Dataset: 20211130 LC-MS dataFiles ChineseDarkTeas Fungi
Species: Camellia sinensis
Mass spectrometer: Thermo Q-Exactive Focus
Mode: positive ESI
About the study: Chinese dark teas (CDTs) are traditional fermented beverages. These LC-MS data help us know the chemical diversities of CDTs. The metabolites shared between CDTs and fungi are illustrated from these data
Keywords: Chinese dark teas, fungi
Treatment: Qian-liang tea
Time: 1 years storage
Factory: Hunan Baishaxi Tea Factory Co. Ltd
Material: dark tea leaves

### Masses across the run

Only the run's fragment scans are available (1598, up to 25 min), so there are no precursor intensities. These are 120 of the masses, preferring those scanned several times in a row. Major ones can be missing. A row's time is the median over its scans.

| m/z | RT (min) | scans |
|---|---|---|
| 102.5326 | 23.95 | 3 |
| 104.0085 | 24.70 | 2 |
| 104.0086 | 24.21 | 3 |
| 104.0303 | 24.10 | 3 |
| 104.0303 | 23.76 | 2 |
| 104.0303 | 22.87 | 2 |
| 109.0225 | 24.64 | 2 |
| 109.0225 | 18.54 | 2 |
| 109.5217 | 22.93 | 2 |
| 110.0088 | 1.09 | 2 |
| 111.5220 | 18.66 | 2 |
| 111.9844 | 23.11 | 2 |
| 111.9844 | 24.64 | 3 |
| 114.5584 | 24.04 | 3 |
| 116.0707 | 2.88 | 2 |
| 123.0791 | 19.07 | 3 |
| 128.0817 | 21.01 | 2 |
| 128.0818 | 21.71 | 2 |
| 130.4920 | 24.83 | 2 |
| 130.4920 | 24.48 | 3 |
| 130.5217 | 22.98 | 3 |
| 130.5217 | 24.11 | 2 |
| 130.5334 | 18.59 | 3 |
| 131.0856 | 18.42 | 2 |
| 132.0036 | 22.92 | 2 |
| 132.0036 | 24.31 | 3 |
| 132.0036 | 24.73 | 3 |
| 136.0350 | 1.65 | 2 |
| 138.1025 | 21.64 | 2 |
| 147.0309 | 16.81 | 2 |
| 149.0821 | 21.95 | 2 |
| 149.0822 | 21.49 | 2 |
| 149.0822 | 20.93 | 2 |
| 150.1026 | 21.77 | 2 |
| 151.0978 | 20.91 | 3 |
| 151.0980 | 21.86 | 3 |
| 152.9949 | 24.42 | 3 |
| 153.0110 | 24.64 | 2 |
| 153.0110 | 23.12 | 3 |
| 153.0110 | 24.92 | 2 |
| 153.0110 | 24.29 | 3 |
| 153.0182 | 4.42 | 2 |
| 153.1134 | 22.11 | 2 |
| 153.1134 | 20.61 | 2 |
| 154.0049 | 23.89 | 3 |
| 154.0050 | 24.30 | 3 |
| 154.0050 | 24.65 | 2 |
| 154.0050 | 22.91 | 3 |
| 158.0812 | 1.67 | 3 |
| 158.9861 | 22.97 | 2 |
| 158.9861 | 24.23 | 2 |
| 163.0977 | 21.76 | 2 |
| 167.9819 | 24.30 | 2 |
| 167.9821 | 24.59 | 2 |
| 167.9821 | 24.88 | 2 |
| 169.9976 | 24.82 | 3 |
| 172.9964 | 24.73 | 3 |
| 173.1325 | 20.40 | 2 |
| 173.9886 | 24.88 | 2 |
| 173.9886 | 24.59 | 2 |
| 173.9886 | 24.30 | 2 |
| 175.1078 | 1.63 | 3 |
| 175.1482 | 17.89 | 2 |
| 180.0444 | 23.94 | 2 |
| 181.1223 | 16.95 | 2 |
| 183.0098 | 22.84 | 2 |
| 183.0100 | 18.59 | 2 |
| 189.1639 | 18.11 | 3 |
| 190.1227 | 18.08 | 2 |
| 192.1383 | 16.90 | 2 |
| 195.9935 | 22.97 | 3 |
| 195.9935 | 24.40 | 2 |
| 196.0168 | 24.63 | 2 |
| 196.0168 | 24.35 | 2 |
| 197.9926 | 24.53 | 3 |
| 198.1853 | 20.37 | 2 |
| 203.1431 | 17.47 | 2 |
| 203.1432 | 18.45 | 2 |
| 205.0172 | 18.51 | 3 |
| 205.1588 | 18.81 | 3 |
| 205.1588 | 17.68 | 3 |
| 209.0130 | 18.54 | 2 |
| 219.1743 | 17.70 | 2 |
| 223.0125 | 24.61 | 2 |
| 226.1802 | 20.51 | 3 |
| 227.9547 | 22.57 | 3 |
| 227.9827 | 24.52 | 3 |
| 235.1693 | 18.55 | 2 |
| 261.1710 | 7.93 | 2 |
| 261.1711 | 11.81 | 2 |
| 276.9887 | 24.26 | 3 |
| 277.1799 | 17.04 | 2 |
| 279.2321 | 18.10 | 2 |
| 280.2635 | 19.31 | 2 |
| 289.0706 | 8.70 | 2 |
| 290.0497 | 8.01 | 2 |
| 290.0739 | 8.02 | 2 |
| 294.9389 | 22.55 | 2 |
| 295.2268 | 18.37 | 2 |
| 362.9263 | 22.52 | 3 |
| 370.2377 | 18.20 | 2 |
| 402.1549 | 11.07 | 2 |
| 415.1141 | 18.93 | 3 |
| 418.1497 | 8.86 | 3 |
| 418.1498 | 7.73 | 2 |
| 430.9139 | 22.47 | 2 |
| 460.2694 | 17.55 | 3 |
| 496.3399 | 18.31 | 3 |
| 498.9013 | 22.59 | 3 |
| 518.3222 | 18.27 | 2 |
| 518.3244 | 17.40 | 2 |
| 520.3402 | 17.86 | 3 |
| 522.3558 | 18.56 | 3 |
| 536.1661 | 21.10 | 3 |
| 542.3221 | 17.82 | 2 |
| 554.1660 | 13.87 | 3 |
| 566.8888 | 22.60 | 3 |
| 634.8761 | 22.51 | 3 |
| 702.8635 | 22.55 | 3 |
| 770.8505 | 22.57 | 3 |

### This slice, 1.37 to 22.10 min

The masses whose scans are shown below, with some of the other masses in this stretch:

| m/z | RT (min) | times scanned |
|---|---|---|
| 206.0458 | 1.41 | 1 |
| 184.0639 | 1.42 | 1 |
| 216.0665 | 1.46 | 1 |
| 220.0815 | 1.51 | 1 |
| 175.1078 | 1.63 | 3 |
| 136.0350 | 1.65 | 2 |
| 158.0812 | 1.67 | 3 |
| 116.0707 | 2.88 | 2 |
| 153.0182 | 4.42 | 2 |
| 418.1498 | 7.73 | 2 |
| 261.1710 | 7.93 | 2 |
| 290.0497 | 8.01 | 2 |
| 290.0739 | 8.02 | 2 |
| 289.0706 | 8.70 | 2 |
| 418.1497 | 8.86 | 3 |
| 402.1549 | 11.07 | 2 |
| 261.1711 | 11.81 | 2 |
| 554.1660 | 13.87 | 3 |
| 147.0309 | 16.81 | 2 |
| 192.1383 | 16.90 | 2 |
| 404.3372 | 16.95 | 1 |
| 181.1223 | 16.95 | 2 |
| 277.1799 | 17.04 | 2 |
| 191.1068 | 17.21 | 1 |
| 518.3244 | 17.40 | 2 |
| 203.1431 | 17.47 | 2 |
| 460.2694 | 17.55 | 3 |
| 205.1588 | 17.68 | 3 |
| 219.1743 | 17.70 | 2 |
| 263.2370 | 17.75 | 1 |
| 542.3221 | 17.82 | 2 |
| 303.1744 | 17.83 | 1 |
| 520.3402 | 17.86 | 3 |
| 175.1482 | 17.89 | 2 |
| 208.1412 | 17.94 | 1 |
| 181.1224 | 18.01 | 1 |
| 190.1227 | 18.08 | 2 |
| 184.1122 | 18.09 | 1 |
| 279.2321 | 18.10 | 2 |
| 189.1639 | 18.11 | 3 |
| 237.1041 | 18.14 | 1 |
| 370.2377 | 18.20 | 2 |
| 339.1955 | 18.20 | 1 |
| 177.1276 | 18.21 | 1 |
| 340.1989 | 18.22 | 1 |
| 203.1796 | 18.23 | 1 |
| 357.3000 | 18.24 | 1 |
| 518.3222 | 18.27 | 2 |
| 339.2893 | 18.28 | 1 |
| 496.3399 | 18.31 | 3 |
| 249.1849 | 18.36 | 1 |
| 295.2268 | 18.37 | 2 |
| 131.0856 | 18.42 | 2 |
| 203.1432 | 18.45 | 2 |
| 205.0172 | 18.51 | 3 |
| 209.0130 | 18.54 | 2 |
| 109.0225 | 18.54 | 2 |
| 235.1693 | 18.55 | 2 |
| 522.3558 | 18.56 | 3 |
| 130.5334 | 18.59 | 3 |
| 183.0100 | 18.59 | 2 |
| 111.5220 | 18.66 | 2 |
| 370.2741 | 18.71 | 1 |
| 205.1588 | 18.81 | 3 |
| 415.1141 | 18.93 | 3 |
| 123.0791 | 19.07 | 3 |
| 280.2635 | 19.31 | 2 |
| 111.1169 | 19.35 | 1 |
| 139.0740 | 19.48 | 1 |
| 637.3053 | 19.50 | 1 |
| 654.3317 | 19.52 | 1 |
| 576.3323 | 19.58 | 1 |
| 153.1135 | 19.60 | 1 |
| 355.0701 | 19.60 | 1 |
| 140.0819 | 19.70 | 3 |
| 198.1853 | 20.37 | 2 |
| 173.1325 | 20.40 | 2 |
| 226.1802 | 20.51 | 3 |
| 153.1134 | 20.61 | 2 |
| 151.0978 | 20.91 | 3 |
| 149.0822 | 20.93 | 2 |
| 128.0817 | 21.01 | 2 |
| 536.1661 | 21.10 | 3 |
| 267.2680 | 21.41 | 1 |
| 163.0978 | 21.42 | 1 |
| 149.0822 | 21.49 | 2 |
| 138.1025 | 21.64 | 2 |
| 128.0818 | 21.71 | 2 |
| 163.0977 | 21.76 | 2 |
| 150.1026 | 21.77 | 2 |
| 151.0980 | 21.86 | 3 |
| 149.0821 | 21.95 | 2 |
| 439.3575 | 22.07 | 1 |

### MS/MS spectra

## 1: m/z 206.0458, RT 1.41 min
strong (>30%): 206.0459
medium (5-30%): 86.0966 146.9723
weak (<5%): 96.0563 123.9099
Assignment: C5H13NNaO4S+; most likely C5H13NO4S as [M+Na]+. No structure assigned. Likely class: Organic sulfuric acids and derivatives.
Peaks: m/z 86.0966 C5H12N+ | m/z 146.9723 C2H4NaO4S+ | m/z 206.0459 C5H13NNaO4S+ precursor
Chance of each structure for C5H13NO4S [M+Na]+: choline sulfate, C[N+](C)(C)CCOS(=O)(=O)[O-], p=0.46 | none of these, p=0.54

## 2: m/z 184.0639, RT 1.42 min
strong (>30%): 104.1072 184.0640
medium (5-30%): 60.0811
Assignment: Comes out with scan 1, and together they fit one molecule, C5H13NO4S, as [M+Na]+ there and [M+H]+ here. The ion is then C5H14NO4S+.
Peaks: m/z 60.0811 C3H10N+ | m/z 104.1072 C5H14NO+ | m/z 184.0640 C5H14NO4S+ precursor

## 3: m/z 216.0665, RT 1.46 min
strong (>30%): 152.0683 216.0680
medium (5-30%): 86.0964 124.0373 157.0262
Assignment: C7H15NNaO3S+; most likely C7H15NO3S as [M+Na]+. No structure assigned. Another ion of the same compound would help confirm this.
Peaks: m/z 86.0964 C5H12N+ | m/z 124.0373 C4H7NNaO2+ | m/z 152.0683 C6H11NNaO2+ | m/z 216.0680 C7H15NNaO3S+ precursor

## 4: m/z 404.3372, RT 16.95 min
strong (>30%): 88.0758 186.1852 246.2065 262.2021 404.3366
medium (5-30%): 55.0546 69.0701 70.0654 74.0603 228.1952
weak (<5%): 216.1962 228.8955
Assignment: Precursor ion composition C22H46NO5+; no structure assigned.
Peaks: m/z 55.0546 C4H7+ | m/z 69.0701 C5H9+ | m/z 186.1852 C11H24NO+ | m/z 216.1962 C12H26NO2+ | m/z 228.1952 C13H26NO2+ | m/z 246.2065 C13H28NO3+ | m/z 262.2021 C13H28NO4+ | m/z 404.3366 C22H46NO5+ precursor

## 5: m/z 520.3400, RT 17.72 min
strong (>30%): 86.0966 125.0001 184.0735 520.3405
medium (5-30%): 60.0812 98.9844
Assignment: [M+H]+ of LPC 18:2, C26H50NO7P (rule-based lipid annotation).
Peaks: m/z 60.0812 C3H10N+ | m/z 86.0966 C5H12N+ | m/z 98.9844 H4O4P+ | m/z 125.0001 C2H6O4P+ | m/z 184.0735 C5H15NO4P+ | m/z 520.3405 C26H51NO7P+ precursor

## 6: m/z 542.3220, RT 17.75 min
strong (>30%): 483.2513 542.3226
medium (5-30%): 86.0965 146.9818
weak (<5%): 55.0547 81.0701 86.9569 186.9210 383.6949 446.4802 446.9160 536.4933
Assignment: Comes out with scan 5, and together they fit one molecule, C26H50NO7P, as [M+H]+ there and [M+Na]+ here. The ion is then C26H50NNaO7P+.

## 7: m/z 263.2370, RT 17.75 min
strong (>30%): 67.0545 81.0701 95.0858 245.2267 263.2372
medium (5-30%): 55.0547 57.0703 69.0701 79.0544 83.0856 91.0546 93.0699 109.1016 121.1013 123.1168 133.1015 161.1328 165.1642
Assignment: Ion formula C18H31O+; adduct and structure open. Likely class: Fatty Acyls.
Peaks: m/z 55.0547 C4H7+ | m/z 57.0703 C4H9+ | m/z 67.0545 C5H7+ | m/z 69.0701 C5H9+ | m/z 79.0544 C6H7+ | m/z 81.0701 C6H9+ | m/z 83.0856 C6H11+ | m/z 91.0546 C7H7+ | m/z 93.0699 C7H9+ | m/z 95.0858 C7H11+ | m/z 109.1016 C8H13+ | m/z 121.1013 C9H13+ | m/z 123.1168 C9H15+ | m/z 133.1015 C10H13+ | m/z 161.1328 C12H17+ | m/z 165.1642 C12H21+ | m/z 245.2267 C18H29+ | m/z 263.2372 C18H31O+ precursor

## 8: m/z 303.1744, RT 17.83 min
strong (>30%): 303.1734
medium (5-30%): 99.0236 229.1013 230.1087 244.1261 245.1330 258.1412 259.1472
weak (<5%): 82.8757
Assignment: Ion formula C22H23O+; adduct and structure open.
Peaks: m/z 229.1013 C18H13+ | m/z 230.1087 C18H14+• | m/z 245.1330 C19H17+ | m/z 258.1412 C20H18+• | m/z 303.1734 C22H23O+ precursor

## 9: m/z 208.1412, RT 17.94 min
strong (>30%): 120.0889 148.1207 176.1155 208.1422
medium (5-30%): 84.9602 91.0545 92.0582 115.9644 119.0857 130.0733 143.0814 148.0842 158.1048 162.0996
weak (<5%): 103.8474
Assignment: Ion formula C13H19O2+; adduct and structure open. The selected precursor is its M+1 isotope peak.

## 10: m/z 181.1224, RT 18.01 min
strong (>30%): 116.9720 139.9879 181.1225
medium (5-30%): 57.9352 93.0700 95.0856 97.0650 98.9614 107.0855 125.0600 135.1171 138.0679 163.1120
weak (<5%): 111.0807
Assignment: C11H17O2+; most likely C11H16O2 as [M+H]+. No structure assigned.

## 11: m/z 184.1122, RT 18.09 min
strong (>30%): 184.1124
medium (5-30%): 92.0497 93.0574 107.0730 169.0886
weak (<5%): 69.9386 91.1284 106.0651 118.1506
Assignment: Tentatively 4-methyl-N-phenylaniline, Cc1ccc(Nc2ccccc2)cc1 or a related isomer (C13H13N, [M+H]+). Likely class: Benzene and substituted derivatives.
Peaks: m/z 92.0497 C6H6N+ | m/z 93.0574 C6H7N+• | m/z 106.0651 C7H8N+ | m/z 107.0730 C7H9N+• | m/z 169.0886 C12H11N+• | m/z 184.1124 C13H14N+ precursor

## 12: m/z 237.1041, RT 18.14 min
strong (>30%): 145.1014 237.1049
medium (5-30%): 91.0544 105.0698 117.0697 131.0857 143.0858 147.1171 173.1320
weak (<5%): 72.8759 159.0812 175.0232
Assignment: Candidate ion formulas, none certain: C13H18O2P+ 0.15. Small ions: 147.1171 C11H15+, 145.1014 C11H13+, 143.0858 C11H11+, 131.0857 C10H11+, 117.0697 C9H9+, 105.0698 C8H9+, 91.0544 C7H7+. Often a marker: 91.0544 (benzyl or tropylium); isomers are possible.

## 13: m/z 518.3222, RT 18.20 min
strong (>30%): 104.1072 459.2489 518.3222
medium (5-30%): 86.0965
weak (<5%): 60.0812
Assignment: Probably LPC 16:0, C24H50NO7P, as [M+Na]+.
Peaks: m/z 60.0812 C3H10N+ | m/z 86.0965 C5H12N+ | m/z 104.1072 C5H14NO+ | m/z 459.2489 C21H41NaO7P+ | m/z 518.3222 C24H50NNaO7P+ precursor

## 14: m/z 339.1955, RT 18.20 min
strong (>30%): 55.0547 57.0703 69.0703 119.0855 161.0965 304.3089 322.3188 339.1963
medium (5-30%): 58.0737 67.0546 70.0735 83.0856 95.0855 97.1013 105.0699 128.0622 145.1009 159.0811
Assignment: Ion formula C22H27O3+; adduct and structure open. Another ion of the same compound would help confirm this.
Peaks: m/z 55.0547 C4H7+ | m/z 57.0703 C4H9+ | m/z 67.0546 C5H7+ | m/z 69.0703 C5H9+ | m/z 83.0856 C6H11+ | m/z 95.0855 C7H11+ | m/z 97.1013 C7H13+ | m/z 105.0699 C8H9+ | m/z 119.0855 C9H11+ | m/z 128.0622 C10H8+• | m/z 145.1009 C11H13+ | m/z 159.0811 C11H11O+ | m/z 161.0965 C11H13O+ | m/z 339.1963 C22H27O3+ precursor

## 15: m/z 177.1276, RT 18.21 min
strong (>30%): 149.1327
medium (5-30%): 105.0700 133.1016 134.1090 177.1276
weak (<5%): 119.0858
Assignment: Tentatively Pentamethylbenzaldehyde, Cc1c(C)c(C)c(C=O)c(C)c1C (C12H16O, [M+H]+). Likely class: Benzene and substituted derivatives.
Peaks: m/z 105.0700 C8H9+ | m/z 119.0858 C9H11+ | m/z 133.1016 C10H13+ | m/z 134.1090 C10H14+• | m/z 149.1327 C11H17+ | m/z 177.1276 C12H17O+ precursor
Chance of each structure for C12H16O [M+H]+: Pentamethylbenzaldehyde, Cc1c(C)c(C)c(C=O)c(C)c1C, p=0.50 | 2-ethyl-3,5,6-trimethylbenzaldehyde, CCc1c(C)cc(C)c(C)c1C=O, p=0.03 | none of these, p=0.47

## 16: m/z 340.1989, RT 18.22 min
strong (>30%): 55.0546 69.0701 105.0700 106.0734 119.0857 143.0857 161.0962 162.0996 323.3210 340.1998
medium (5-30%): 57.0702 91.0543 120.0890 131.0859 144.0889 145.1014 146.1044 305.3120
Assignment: Small ions: 145.1014 C11H13+, 143.0857 C11H11+, 131.0859 C10H11+, 119.0857 C9H11+, 105.0700 C8H9+, 91.0543 C7H7+, 69.0701 C5H9+, 57.0702 C4H9+, 55.0546 C4H7+. Often a marker: 91.0543 (benzyl or tropylium); isomers are possible.

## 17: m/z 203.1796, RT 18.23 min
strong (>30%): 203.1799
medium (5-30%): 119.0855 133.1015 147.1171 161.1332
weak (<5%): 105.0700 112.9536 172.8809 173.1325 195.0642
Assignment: Tentatively 2,6-di-tert-butyl-4-methylphenol, Cc1cc(C(C)(C)C)c(O)c(C(C)(C)C)c1 (C15H24O, [M+H-H2O]+).
Peaks: m/z 105.0700 C8H9+ | m/z 119.0855 C9H11+ | m/z 133.1015 C10H13+ | m/z 147.1171 C11H15+ | m/z 161.1332 C12H17+ | m/z 173.1325 C13H17+ | m/z 203.1799 C15H23+ precursor
Chance of each structure for C15H24O [M+H-H2O]+: 2,6-di-tert-butyl-4-methylphenol, Cc1cc(C(C)(C)C)c(O)c(C(C)(C)C)c1, p=0.54 | none of these, p=0.46

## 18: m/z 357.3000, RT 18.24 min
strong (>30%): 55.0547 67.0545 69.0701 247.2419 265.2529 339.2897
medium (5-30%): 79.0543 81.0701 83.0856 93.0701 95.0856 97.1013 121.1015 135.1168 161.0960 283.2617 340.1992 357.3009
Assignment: Lipid MG 18:1 (C21H40O4, [M+H]+); chains and positions are not fixed.
Peaks: m/z 55.0547 C4H7+ | m/z 67.0545 C5H7+ | m/z 69.0701 C5H9+ | m/z 79.0543 C6H7+ | m/z 81.0701 C6H9+ | m/z 83.0856 C6H11+ | m/z 93.0701 C7H9+ | m/z 95.0856 C7H11+ | m/z 97.1013 C7H13+ | m/z 121.1015 C9H13+ | m/z 135.1168 C10H15+ | m/z 161.0960 C11H13O+ | m/z 247.2419 C18H31+ | m/z 265.2529 C18H33O+ | m/z 339.2897 C21H39O3+ | m/z 357.3009 C21H41O4+ precursor

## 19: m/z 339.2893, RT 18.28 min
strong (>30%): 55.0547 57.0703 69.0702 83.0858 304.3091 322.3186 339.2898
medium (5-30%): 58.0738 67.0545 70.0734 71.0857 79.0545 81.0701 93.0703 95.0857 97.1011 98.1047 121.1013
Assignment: Comes out with scan 18, and together they fit one molecule, C21H40O4, as [M+H]+ there and [M+H-H2O]+ here. So this ion is probably C21H39O3+.
Peaks: m/z 55.0547 C4H7+ | m/z 57.0703 C4H9+ | m/z 67.0545 C5H7+ | m/z 69.0702 C5H9+ | m/z 71.0857 C5H11+ | m/z 79.0545 C6H7+ | m/z 81.0701 C6H9+ | m/z 83.0858 C6H11+ | m/z 93.0703 C7H9+ | m/z 95.0857 C7H11+ | m/z 97.1011 C7H13+ | m/z 121.1013 C9H13+ | m/z 339.2898 C21H39O3+ precursor

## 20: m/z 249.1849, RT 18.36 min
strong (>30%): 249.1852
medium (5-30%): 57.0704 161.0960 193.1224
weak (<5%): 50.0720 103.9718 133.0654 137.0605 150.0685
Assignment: Tentatively 3',5'-Bis(tert-butyl)-4'-hydroxyacetophenone, CC(=O)c1cc(C(C)(C)C)c(O)c(C(C)(C)C)c1 (C16H24O2, [M+H]+).
Peaks: m/z 57.0704 C4H9+ | m/z 133.0654 C9H9O+ | m/z 137.0605 C8H9O2+ | m/z 161.0960 C11H13O+ | m/z 193.1224 C12H17O2+ | m/z 249.1852 C16H25O2+ precursor
Chance of each structure for C16H24O2 [M+H]+: 3',5'-Bis(tert-butyl)-4'-hydroxyacetophenone, CC(=O)c1cc(C(C)(C)C)c(O)c(C(C)(C)C)c1, p=0.62 | methyl 3,5-ditert-butylbenzoate, COC(=O)c1cc(C(C)(C)C)cc(C(C)(C)C)c1, p=0.09 | COC=C1C=CC(=O)C(C(C)(C)C)=C1C(C)(C)C, p=0.03 | none of these, p=0.26

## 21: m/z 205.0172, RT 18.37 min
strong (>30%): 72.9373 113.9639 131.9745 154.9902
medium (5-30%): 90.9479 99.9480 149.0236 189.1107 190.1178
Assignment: Likely inorganic or metal-containing ion.

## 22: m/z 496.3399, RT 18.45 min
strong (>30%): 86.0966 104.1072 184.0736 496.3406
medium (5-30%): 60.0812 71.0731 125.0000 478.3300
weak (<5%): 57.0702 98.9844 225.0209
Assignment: This mass peaks at the same time as that of scan 13, and together they fit one molecule, C24H50NO7P, as [M+Na]+ there and [M+H]+ here. Fragments are those of a lysophosphatidylcholine. Mass fits LPC 16:0, C24H50NO7P, as [M+H]+.
Peaks: m/z 57.0702 C4H9+ | m/z 60.0812 C3H10N+ | m/z 86.0966 C5H12N+ | m/z 98.9844 H4O4P+ | m/z 104.1072 C5H14NO+ | m/z 125.0000 C2H6O4P+ | m/z 184.0736 C5H15NO4P+ | m/z 478.3300 C24H49NO6P+ | m/z 496.3406 C24H51NO7P+ precursor

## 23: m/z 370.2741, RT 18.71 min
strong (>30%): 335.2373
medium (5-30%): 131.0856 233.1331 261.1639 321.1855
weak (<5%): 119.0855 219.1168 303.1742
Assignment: Ion formula C24H36NO2+; adduct and structure open.
Peaks: m/z 119.0855 C9H11+ | m/z 131.0856 C10H11+ | m/z 335.2373 C24H31O+

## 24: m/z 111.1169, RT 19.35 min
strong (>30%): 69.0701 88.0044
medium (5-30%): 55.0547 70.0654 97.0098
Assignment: Mass differences fit C3H6 to 69.0701, C4H8 to 55.0547. Small ions: 69.0701 C5H9+, 55.0547 C4H7+.

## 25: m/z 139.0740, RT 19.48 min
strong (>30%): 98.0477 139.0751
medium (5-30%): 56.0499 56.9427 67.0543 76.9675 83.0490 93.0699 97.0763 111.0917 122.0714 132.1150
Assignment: Small ions: 122.0714 C6H8N3+, 97.0763 C5H9N2+, 93.0699 C7H9+, 83.0490 C5H7O+, 67.0543 C5H7+.

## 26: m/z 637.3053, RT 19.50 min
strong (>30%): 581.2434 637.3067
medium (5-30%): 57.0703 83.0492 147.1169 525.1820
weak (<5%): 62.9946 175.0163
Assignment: Tentative composition C33H51O8P2+. Another ion of the same compound would help confirm this.
Peaks: m/z 57.0703 C4H9+ | m/z 83.0492 C5H7O+ | m/z 147.1169 C11H15+ | m/z 175.0163 C6H8O4P+ | m/z 525.1820 C25H35O8P2+ | m/z 581.2434 C29H43O8P2+ | m/z 637.3067 C33H51O8P2+ precursor

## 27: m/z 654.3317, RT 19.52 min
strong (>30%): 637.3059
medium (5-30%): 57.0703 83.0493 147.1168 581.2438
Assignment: Tentatively CC(C)(C)c1ccc(OP2(=O)OCC3(CO2)COP(=O)(Oc2ccc(C(C)(C)C)cc2C(C)(C)C)OC3)c(C(C)(C)C)c1 (C33H50O8P2, [M+NH4]+).
Peaks: m/z 57.0703 C4H9+ | m/z 83.0493 C5H7O+ | m/z 147.1168 C11H15+ | m/z 581.2438 C29H43O8P2+ | m/z 637.3059 C33H51O8P2+
Chance of each structure for C33H50O8P2 [M+NH4]+: CC(C)(C)c1ccc(OP2(=O)OCC3(CO2)COP(=O)(Oc2ccc(C(C)(C)C)cc2C(C)(C)C)OC3)c(C(C)(C)C)c1, p=0.58 | none of these, p=0.42

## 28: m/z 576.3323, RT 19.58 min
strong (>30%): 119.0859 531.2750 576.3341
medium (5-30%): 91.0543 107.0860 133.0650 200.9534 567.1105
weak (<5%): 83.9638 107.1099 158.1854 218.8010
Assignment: Tentative composition C35H46NO6+. A better scan would help confirm this.
Peaks: m/z 91.0543 C7H7+ | m/z 107.0860 C8H11+ | m/z 119.0859 C9H11+ | m/z 133.0650 C9H9O+ | m/z 531.2750 C33H39O6+ | m/z 576.3341 C35H46NO6+ precursor

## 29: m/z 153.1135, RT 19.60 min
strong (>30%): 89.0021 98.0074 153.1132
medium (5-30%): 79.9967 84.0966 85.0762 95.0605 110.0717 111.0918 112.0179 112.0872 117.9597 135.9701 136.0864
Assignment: Ion formula C7H13N4+; adduct and structure open. A better scan would help confirm this. Some main peaks are unassigned, so the spectrum may be mixed.

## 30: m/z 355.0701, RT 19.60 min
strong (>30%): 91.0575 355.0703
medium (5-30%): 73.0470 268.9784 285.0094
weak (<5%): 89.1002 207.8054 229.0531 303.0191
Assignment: Likely siloxane background ion.

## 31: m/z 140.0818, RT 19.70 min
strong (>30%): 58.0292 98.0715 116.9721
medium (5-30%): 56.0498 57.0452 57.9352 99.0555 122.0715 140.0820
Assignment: C6H10N3O+; most likely C6H9N3O as [M+H]+. No structure assigned.
Peaks: m/z 56.0498 C3H6N+ | m/z 57.0452 C2H5N2+ | m/z 58.0292 C2H4NO+ | m/z 98.0715 C4H8N3+ | m/z 99.0555 C4H7N2O+ | m/z 122.0715 C6H8N3+ | m/z 140.0820 C6H10N3O+ precursor
Chance of each structure for C6H9N3O [M+H]+: 2-methoxy-4,6-dimethyl-1,3,5-triazine, COc1nc(C)nc(C)n1, p=0.15 | none of these, p=0.85

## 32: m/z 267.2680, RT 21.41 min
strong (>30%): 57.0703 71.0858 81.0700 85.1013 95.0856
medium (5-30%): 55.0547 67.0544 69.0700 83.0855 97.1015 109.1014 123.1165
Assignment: Ion formula C18H35O+; adduct and structure open. Likely class: Fatty Acyls.
Peaks: m/z 55.0547 C4H7+ | m/z 57.0703 C4H9+ | m/z 67.0544 C5H7+ | m/z 69.0700 C5H9+ | m/z 71.0858 C5H11+ | m/z 81.0700 C6H9+ | m/z 83.0855 C6H11+ | m/z 85.1013 C6H13+ | m/z 95.0856 C7H11+ | m/z 97.1015 C7H13+ | m/z 109.1014 C8H13+ | m/z 123.1165 C9H15+

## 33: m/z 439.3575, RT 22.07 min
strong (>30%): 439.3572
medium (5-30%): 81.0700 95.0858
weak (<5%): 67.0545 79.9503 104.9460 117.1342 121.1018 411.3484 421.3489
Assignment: Ion formula C30H47O2+; adduct and structure open.
Peaks: m/z 67.0545 C5H7+ | m/z 81.0700 C6H9+ | m/z 95.0858 C7H11+ | m/z 121.1018 C9H13+ | m/z 439.3572 C30H47O2+ precursor
Chance of each structure: CC1(C)CCC2(C)C(=O)C=C3C(C)(CCC4C3(C)CCC3C(C)(C)C(=O)CCC34C)C2C1 as [M+H]+, p=0.08 | Betulinic Acid, C=C(C)C1CCC2(C(=O)O)CCC3(C)C(CCC4C5(C)CCC(O)C(C)(C)C5CCC43C)C12 as [M+H-H2O]+, p=0.04 | none of these, p=0.88

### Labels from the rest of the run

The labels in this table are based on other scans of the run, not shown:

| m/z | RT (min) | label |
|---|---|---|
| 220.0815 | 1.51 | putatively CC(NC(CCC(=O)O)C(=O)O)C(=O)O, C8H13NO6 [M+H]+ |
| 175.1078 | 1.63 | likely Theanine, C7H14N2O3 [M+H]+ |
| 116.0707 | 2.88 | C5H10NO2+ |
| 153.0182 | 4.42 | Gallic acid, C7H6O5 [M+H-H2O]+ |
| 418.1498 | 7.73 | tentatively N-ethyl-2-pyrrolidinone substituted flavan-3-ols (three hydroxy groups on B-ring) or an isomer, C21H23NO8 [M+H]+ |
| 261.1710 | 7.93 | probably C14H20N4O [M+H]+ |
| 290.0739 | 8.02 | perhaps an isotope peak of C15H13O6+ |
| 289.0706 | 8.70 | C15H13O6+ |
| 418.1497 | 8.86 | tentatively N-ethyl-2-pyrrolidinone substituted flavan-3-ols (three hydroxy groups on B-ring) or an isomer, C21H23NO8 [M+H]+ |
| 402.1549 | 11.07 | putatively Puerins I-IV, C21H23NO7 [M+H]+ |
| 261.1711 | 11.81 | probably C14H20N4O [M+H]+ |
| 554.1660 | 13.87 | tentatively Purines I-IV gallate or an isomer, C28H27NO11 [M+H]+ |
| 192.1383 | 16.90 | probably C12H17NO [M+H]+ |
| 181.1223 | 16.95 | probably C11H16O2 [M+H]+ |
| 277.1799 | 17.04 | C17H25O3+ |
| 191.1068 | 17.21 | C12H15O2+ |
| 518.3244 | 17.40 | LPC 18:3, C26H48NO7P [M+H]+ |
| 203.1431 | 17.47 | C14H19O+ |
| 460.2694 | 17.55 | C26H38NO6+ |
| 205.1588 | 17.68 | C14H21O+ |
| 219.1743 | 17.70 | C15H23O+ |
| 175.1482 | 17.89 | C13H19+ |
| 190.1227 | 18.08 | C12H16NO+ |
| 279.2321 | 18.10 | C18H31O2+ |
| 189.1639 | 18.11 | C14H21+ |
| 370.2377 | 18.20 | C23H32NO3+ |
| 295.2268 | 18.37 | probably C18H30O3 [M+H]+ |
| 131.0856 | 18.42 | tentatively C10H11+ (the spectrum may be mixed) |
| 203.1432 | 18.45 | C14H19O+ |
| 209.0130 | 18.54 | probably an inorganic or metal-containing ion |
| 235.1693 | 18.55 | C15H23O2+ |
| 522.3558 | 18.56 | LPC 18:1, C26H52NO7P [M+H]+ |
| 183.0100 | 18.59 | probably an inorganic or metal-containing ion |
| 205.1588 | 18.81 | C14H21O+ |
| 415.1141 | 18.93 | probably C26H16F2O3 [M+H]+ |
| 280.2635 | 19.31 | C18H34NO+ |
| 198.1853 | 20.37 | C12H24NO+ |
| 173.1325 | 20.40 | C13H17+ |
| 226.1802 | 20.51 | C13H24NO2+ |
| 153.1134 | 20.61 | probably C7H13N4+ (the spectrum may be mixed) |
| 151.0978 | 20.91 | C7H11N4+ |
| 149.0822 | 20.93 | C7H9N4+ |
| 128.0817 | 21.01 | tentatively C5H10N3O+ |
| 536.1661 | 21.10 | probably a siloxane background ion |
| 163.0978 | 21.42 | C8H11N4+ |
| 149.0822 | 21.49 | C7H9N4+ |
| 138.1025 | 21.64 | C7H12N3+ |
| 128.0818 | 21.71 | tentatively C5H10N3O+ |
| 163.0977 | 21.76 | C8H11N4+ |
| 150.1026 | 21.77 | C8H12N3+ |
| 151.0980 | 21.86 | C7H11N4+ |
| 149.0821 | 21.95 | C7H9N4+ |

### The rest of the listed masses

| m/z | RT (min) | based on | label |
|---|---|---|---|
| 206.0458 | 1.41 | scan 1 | probably C5H13NO4S [M+Na]+ |
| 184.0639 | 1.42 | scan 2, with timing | probably [M+H]+ of the molecule that gives 206.0458 (C5H13NO4S) |
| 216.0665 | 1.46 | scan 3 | probably C7H15NO3S [M+Na]+ |
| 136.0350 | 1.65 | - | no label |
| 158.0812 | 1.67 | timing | probably [M+H-NH3]+ of the molecule that gives 175.1078 (likely Theanine) |
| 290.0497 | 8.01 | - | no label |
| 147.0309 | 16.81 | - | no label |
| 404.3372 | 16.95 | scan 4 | C22H46NO5+ |
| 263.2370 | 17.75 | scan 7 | C18H31O+ |
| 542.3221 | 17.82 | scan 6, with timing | probably [M+Na]+ of the molecule that gives 520.3402 (LPC 18:2) |
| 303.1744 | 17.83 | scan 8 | C22H23O+ |
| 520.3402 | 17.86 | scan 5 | LPC 18:2, C26H50NO7P [M+H]+ |
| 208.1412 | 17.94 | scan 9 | perhaps an isotope peak of C13H19O2+ |
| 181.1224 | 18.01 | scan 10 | probably C11H16O2 [M+H]+ |
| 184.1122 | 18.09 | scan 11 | tentatively 4-methyl-N-phenylaniline or an isomer, C13H13N [M+H]+, usually a lab contaminant |
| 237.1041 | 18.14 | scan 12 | no label |
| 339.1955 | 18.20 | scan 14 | probably C22H27O3+ |
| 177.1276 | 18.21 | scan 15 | tentatively Pentamethylbenzaldehyde, C12H16O [M+H]+ |
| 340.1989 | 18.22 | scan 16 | no label |
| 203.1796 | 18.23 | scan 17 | tentatively 2,6-di-tert-butyl-4-methylphenol, C15H24O [M+H-H2O]+, usually a lab contaminant |
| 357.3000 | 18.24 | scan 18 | MG 18:1, C21H40O4 [M+H]+ |
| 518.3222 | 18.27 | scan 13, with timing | probably [M+Na]+ of the molecule that gives 496.3399 (LPC 16:0) |
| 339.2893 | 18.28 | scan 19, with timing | probably [M+H-H2O]+ of the molecule that gives 357.3000 (MG 18:1) |
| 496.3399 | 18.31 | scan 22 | LPC 16:0, C24H50NO7P [M+H]+ |
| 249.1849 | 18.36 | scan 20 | tentatively 3',5'-Bis(tert-butyl)-4'-hydroxyacetophenone, C16H24O2 [M+H]+, usually a lab contaminant |
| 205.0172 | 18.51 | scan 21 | probably an inorganic or metal-containing ion |
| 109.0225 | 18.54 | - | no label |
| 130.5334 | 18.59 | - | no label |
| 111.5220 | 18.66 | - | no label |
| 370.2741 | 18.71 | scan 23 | C24H36NO2+ |
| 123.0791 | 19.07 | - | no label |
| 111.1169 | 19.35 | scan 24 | no label |
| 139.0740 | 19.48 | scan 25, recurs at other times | no label (perhaps background, or a peak's tail) |
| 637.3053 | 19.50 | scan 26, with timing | probably [M+H]+ of the molecule that gives 654.3317 (C33H50O8P2), usually a lab contaminant |
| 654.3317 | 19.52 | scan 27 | tentatively CC(C)(C)c1ccc(OP2(=O)OCC3(CO2)COP(=O)(Oc2ccc(C(C)(C)C)cc2C(C)(C)C)OC3)c(C(C)(C)C)c1, C33H50O8P2 [M+NH4]+, usually a lab contaminant |
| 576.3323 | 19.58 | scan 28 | tentatively C35H46NO6+ |
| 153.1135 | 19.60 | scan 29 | probably C7H13N4+ (the spectrum may be mixed) |
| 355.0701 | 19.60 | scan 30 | probably a siloxane background ion |
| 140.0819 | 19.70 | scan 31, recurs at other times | probably C6H9N3O [M+H]+ (perhaps background, or a peak's tail) |
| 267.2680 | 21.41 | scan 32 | C18H35O+ |
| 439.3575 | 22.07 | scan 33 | C30H47O2+ |

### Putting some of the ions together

- At 1.41 min, 2 masses probably come from one molecule, C5H13NO4S: 206.0458 [M+Na]+ and 184.0639 [M+H]+.
- At 1.63 min, 2 masses probably come from one molecule, likely Theanine (C7H14N2O3): 175.1078 [M+H]+ and 158.0812 [M+H-NH3]+.
- At 17.86 min, 2 masses probably come from one molecule, LPC 18:2 (C26H50NO7P): 520.3402 [M+H]+ and 542.3221 [M+Na]+.
- At 18.24 min, 2 masses probably come from one molecule, MG 18:1 (C21H40O4): 357.3000 [M+H]+ and 339.2893 [M+H-H2O]+.
- At 18.31 min, 2 masses probably come from one molecule, LPC 16:0 (C24H50NO7P): 496.3399 [M+H]+ and 518.3222 [M+Na]+.
- At 19.52 min, 2 masses probably come from one molecule, tentatively CC(C)(C)c1ccc(OP2(=O)OCC3(CO2)COP(=O)(Oc2ccc(C(C)(C)C)cc2C(C)(C)C)OC3)c(C(C)(C)C)c1 (C33H50O8P2), usually a lab contaminant: 654.3317 [M+NH4]+ and 637.3053 [M+H]+.